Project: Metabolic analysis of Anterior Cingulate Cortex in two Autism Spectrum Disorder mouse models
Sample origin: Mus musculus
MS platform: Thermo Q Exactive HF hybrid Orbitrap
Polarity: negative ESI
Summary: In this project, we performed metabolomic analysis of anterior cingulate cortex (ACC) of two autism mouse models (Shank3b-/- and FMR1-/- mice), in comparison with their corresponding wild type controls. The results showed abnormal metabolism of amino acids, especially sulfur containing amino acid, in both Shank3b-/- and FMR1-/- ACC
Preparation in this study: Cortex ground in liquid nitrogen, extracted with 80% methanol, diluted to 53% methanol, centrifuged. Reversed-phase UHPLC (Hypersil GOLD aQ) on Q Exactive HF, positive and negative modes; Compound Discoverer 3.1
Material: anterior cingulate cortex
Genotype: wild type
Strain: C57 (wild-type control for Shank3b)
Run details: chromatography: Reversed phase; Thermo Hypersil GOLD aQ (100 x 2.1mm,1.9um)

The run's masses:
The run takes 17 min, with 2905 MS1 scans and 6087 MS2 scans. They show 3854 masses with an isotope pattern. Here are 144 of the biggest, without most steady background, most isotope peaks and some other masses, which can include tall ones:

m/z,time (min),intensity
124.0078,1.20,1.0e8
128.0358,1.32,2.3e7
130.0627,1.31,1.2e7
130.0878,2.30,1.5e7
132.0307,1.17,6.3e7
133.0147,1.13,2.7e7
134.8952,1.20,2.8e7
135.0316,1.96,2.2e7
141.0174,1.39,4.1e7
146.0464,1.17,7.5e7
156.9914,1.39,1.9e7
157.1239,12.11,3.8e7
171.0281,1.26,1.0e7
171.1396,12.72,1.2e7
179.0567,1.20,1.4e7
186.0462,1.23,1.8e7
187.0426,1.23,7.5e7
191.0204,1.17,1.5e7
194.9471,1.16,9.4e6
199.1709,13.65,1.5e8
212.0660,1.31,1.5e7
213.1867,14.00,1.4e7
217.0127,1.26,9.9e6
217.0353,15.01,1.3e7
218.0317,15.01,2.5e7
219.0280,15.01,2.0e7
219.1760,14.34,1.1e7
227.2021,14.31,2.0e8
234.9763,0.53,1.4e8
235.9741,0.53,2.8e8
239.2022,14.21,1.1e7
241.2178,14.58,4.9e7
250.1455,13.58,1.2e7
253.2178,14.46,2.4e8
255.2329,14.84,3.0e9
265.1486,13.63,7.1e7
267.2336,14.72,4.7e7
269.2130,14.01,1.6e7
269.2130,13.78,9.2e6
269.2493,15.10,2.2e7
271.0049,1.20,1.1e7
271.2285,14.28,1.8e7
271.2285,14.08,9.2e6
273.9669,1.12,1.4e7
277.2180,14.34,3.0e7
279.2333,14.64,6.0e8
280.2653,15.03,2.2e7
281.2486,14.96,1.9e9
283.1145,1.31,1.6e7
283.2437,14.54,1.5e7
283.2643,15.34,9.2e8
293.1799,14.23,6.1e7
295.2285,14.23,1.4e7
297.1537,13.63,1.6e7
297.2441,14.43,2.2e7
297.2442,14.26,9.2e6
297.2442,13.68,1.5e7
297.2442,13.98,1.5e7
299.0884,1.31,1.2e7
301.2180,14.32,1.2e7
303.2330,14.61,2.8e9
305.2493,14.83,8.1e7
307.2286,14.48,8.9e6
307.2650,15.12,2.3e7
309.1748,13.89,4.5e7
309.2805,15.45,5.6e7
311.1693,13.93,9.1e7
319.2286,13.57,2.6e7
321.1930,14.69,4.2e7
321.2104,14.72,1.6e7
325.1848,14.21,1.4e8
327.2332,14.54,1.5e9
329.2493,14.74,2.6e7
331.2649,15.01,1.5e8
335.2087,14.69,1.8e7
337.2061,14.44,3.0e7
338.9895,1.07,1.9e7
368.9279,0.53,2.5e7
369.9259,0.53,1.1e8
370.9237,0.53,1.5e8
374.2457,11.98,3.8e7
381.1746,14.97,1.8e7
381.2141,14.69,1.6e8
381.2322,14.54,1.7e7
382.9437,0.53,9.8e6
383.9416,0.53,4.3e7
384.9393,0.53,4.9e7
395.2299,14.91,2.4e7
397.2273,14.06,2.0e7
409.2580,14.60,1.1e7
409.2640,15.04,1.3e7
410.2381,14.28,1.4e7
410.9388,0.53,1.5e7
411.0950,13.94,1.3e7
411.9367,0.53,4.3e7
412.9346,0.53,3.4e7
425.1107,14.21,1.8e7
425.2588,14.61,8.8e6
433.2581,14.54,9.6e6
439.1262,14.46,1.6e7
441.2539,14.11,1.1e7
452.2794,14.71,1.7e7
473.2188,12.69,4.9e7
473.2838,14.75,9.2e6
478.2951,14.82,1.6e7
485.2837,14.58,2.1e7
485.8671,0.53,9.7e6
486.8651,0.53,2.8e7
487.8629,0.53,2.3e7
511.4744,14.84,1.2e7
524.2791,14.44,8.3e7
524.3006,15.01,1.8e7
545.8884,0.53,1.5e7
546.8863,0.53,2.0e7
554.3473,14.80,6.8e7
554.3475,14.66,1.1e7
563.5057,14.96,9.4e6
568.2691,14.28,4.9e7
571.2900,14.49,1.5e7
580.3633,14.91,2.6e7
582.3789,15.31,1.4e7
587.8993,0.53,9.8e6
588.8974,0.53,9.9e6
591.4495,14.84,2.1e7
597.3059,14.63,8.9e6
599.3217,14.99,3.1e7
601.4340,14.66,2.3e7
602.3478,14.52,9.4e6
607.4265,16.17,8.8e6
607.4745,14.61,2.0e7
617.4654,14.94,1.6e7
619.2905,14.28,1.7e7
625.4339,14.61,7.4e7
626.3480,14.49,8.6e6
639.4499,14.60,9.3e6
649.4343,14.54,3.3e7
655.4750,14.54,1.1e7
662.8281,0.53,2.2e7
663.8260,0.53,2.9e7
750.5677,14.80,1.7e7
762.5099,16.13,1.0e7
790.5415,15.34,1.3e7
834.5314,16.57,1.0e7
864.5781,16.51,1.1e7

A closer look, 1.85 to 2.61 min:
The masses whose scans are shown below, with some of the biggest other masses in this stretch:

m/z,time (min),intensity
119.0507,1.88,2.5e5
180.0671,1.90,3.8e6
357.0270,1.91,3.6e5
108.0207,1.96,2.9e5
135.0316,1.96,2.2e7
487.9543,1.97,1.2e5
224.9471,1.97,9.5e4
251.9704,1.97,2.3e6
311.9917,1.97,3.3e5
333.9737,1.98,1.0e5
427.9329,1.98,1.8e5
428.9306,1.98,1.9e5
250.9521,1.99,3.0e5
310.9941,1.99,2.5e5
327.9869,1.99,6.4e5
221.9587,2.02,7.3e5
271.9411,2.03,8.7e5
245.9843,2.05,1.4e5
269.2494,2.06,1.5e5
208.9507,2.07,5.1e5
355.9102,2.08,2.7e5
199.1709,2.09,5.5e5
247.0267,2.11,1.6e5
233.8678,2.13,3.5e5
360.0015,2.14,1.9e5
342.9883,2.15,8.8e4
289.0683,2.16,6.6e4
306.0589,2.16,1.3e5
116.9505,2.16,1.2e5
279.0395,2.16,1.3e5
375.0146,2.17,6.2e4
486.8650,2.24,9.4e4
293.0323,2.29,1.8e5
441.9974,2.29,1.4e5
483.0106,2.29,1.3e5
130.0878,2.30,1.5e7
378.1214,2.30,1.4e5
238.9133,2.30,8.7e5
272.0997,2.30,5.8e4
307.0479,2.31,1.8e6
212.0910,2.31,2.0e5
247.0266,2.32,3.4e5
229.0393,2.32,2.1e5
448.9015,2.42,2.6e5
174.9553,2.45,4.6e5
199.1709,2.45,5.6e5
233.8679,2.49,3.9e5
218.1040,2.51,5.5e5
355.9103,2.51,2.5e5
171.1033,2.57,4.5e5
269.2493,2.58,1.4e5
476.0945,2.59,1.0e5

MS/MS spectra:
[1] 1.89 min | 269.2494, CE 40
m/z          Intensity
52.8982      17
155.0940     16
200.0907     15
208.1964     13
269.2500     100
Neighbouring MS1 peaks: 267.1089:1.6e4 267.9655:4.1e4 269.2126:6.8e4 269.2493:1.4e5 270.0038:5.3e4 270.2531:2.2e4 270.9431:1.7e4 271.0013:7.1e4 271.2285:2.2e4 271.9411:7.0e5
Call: Ion formula C17H33O2-; adduct and structure open.

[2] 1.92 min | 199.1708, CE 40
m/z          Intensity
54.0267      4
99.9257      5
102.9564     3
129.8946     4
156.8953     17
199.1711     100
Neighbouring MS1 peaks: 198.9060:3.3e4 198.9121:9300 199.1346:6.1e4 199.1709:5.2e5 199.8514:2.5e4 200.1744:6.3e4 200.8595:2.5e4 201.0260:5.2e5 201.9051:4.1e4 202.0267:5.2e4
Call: Ion formula C12H23O2-; adduct and structure open.

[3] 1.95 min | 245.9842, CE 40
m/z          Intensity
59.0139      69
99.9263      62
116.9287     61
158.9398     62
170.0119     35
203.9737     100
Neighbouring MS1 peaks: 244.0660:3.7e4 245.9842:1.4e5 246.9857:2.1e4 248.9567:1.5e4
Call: Reads as inorganic or metal-containing ion. Confidence 0.80.

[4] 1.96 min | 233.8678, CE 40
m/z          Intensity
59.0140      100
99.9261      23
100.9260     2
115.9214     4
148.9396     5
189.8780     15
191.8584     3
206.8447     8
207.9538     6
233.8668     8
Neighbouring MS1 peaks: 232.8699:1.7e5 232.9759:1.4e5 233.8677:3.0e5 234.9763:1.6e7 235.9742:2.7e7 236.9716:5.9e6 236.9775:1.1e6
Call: Reads as inorganic or metal-containing ion. Confidence 0.80.

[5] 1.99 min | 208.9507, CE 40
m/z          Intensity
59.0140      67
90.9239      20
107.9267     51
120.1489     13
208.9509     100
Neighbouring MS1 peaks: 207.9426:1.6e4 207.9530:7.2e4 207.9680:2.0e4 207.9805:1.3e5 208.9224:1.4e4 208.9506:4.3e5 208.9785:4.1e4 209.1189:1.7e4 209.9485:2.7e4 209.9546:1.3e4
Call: Reads as inorganic or metal-containing ion. A better scan would help confirm this. Confidence 0.78.

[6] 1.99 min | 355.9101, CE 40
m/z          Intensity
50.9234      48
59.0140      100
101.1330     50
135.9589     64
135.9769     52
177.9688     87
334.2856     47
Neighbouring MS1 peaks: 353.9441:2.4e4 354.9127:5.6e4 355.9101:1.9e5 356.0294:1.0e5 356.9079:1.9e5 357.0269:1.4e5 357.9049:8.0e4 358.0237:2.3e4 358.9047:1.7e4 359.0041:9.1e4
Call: Reads as inorganic or metal-containing ion. A better scan would help confirm this. Confidence 0.78.

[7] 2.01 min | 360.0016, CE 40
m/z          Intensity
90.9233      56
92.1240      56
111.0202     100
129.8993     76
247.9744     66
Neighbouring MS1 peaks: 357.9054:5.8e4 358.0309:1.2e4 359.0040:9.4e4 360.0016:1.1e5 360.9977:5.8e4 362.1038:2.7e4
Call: Reads as inorganic or metal-containing ion. A better scan would help confirm this. Confidence 0.78.

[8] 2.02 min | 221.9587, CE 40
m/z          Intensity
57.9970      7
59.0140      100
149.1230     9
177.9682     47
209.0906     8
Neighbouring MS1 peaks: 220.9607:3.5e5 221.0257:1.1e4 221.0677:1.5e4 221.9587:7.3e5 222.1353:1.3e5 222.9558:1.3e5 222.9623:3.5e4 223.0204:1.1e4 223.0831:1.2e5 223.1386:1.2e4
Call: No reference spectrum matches. No confident formula. Precursor loses CO2 to 177.9682.

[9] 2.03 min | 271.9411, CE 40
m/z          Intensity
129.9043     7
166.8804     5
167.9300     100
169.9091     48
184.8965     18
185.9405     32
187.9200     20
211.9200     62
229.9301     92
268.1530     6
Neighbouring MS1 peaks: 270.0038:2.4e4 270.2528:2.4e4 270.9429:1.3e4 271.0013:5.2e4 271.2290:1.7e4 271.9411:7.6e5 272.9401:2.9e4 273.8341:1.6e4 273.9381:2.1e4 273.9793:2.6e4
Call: Reads as inorganic or metal-containing ion. Confidence 0.80.

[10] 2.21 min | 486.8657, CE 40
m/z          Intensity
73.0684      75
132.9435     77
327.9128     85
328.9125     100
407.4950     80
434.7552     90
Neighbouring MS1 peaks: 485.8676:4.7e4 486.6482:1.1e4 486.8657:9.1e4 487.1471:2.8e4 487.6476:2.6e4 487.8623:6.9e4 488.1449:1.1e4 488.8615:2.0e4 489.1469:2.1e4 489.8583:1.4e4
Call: Reads as inorganic or metal-containing ion. Confidence 0.65.

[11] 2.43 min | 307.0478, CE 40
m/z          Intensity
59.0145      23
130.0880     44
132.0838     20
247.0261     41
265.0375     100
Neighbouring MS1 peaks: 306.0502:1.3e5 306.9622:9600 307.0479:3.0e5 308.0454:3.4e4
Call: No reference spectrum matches. No confident formula. Precursor loses C2H2O to 265.0375, C2H4O2 to 247.0261.

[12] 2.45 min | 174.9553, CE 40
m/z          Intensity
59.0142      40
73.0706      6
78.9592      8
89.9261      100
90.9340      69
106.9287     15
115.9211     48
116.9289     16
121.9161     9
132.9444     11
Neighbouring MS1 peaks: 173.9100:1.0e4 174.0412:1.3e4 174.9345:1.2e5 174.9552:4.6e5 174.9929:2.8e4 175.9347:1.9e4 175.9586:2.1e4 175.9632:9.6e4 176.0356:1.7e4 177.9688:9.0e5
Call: Reads as inorganic or metal-containing ion. Confidence 0.80.

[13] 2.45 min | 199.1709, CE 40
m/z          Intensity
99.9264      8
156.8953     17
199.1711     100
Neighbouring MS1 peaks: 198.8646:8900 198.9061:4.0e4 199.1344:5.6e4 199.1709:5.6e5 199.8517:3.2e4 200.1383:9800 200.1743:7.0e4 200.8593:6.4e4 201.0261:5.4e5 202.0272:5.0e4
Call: Ion formula C12H23O2-; adduct and structure open. A better scan would help confirm this.

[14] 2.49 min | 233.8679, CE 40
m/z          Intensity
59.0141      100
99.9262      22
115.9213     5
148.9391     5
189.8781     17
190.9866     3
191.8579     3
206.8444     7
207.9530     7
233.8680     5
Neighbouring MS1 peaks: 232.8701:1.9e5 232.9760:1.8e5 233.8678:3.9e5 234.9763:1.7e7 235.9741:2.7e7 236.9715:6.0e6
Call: Reads as inorganic or metal-containing ion. Confidence 0.80.

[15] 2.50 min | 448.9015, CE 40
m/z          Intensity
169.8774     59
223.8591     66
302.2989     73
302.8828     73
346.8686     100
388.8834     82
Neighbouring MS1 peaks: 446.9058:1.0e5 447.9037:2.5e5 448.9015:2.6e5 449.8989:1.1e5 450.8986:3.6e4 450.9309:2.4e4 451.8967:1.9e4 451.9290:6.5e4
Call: Reads as inorganic or metal-containing ion. Confidence 0.65.

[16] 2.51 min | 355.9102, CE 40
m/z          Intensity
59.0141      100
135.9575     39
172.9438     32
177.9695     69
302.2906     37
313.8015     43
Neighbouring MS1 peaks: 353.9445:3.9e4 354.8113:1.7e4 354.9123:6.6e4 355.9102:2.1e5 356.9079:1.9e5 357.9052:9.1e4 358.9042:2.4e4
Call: Reads as inorganic or metal-containing ion. A better scan would help confirm this. Confidence 0.78.

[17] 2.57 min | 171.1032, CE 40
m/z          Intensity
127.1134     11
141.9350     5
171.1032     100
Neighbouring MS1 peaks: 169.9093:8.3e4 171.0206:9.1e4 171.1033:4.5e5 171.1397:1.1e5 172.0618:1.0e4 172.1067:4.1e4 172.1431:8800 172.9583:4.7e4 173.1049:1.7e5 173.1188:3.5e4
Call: Ion formula C9H15O3-; adduct and structure open. A better scan would help confirm this. Confidence 0.97.
Peaks: 127.1134 C8H15O- loss of CO2 | 171.1032 C9H15O3- precursor

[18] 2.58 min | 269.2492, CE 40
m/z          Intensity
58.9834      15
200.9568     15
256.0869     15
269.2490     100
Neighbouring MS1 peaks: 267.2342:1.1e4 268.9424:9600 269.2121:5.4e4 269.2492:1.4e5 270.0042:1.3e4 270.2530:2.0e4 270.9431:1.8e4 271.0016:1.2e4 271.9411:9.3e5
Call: Tentative composition C17H33O2-.

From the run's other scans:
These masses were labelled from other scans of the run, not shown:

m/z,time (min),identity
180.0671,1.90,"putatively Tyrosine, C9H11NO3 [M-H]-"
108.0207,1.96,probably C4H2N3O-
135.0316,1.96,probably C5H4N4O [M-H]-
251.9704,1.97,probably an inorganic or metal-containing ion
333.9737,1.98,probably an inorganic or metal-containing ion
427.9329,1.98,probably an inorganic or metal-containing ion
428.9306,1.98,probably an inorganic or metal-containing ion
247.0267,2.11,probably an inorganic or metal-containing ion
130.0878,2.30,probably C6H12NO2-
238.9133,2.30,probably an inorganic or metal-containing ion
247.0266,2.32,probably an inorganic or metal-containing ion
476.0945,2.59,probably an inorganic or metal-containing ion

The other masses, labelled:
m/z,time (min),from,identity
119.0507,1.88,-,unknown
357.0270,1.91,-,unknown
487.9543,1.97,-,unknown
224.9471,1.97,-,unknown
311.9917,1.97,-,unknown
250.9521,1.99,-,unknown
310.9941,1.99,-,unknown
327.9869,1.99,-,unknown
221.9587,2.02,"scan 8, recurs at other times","unknown (perhaps background, or a peak's tail)"
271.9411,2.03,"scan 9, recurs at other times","probably an inorganic or metal-containing ion (perhaps background, or a peak's tail)"
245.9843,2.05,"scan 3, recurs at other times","probably an inorganic or metal-containing ion (perhaps background, or a peak's tail)"
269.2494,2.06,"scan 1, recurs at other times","probably C17H33O2- (perhaps background, or a peak's tail)"
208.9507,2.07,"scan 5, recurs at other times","probably an inorganic or metal-containing ion (perhaps background, or a peak's tail)"
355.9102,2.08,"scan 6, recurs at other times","probably an inorganic or metal-containing ion (perhaps background, or a peak's tail)"
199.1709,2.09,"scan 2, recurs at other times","probably C12H23O2- (perhaps background, or a peak's tail)"
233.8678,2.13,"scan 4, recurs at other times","probably an inorganic or metal-containing ion (perhaps background, or a peak's tail)"
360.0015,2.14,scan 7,probably an inorganic or metal-containing ion
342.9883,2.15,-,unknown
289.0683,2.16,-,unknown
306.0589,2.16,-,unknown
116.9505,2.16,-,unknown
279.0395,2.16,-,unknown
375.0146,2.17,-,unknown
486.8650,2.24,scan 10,probably an inorganic or metal-containing ion
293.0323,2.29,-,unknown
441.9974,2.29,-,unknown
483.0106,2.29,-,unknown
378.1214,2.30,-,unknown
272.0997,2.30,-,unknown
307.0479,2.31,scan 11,unknown
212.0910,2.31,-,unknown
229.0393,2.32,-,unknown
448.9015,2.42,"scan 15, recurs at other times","probably an inorganic or metal-containing ion (perhaps background, or a peak's tail)"
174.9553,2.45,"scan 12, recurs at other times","probably an inorganic or metal-containing ion (perhaps background, or a peak's tail)"
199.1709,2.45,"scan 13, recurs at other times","probably C12H23O2- (perhaps background, or a peak's tail)"
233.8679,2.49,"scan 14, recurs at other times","probably an inorganic or metal-containing ion (perhaps background, or a peak's tail)"
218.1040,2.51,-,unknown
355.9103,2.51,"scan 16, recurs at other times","probably an inorganic or metal-containing ion (perhaps background, or a peak's tail)"
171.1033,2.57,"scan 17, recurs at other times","probably C9H15O3- (perhaps background, or a peak's tail)"
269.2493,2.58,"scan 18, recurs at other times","tentatively C17H33O2- (perhaps background, or a peak's tail)"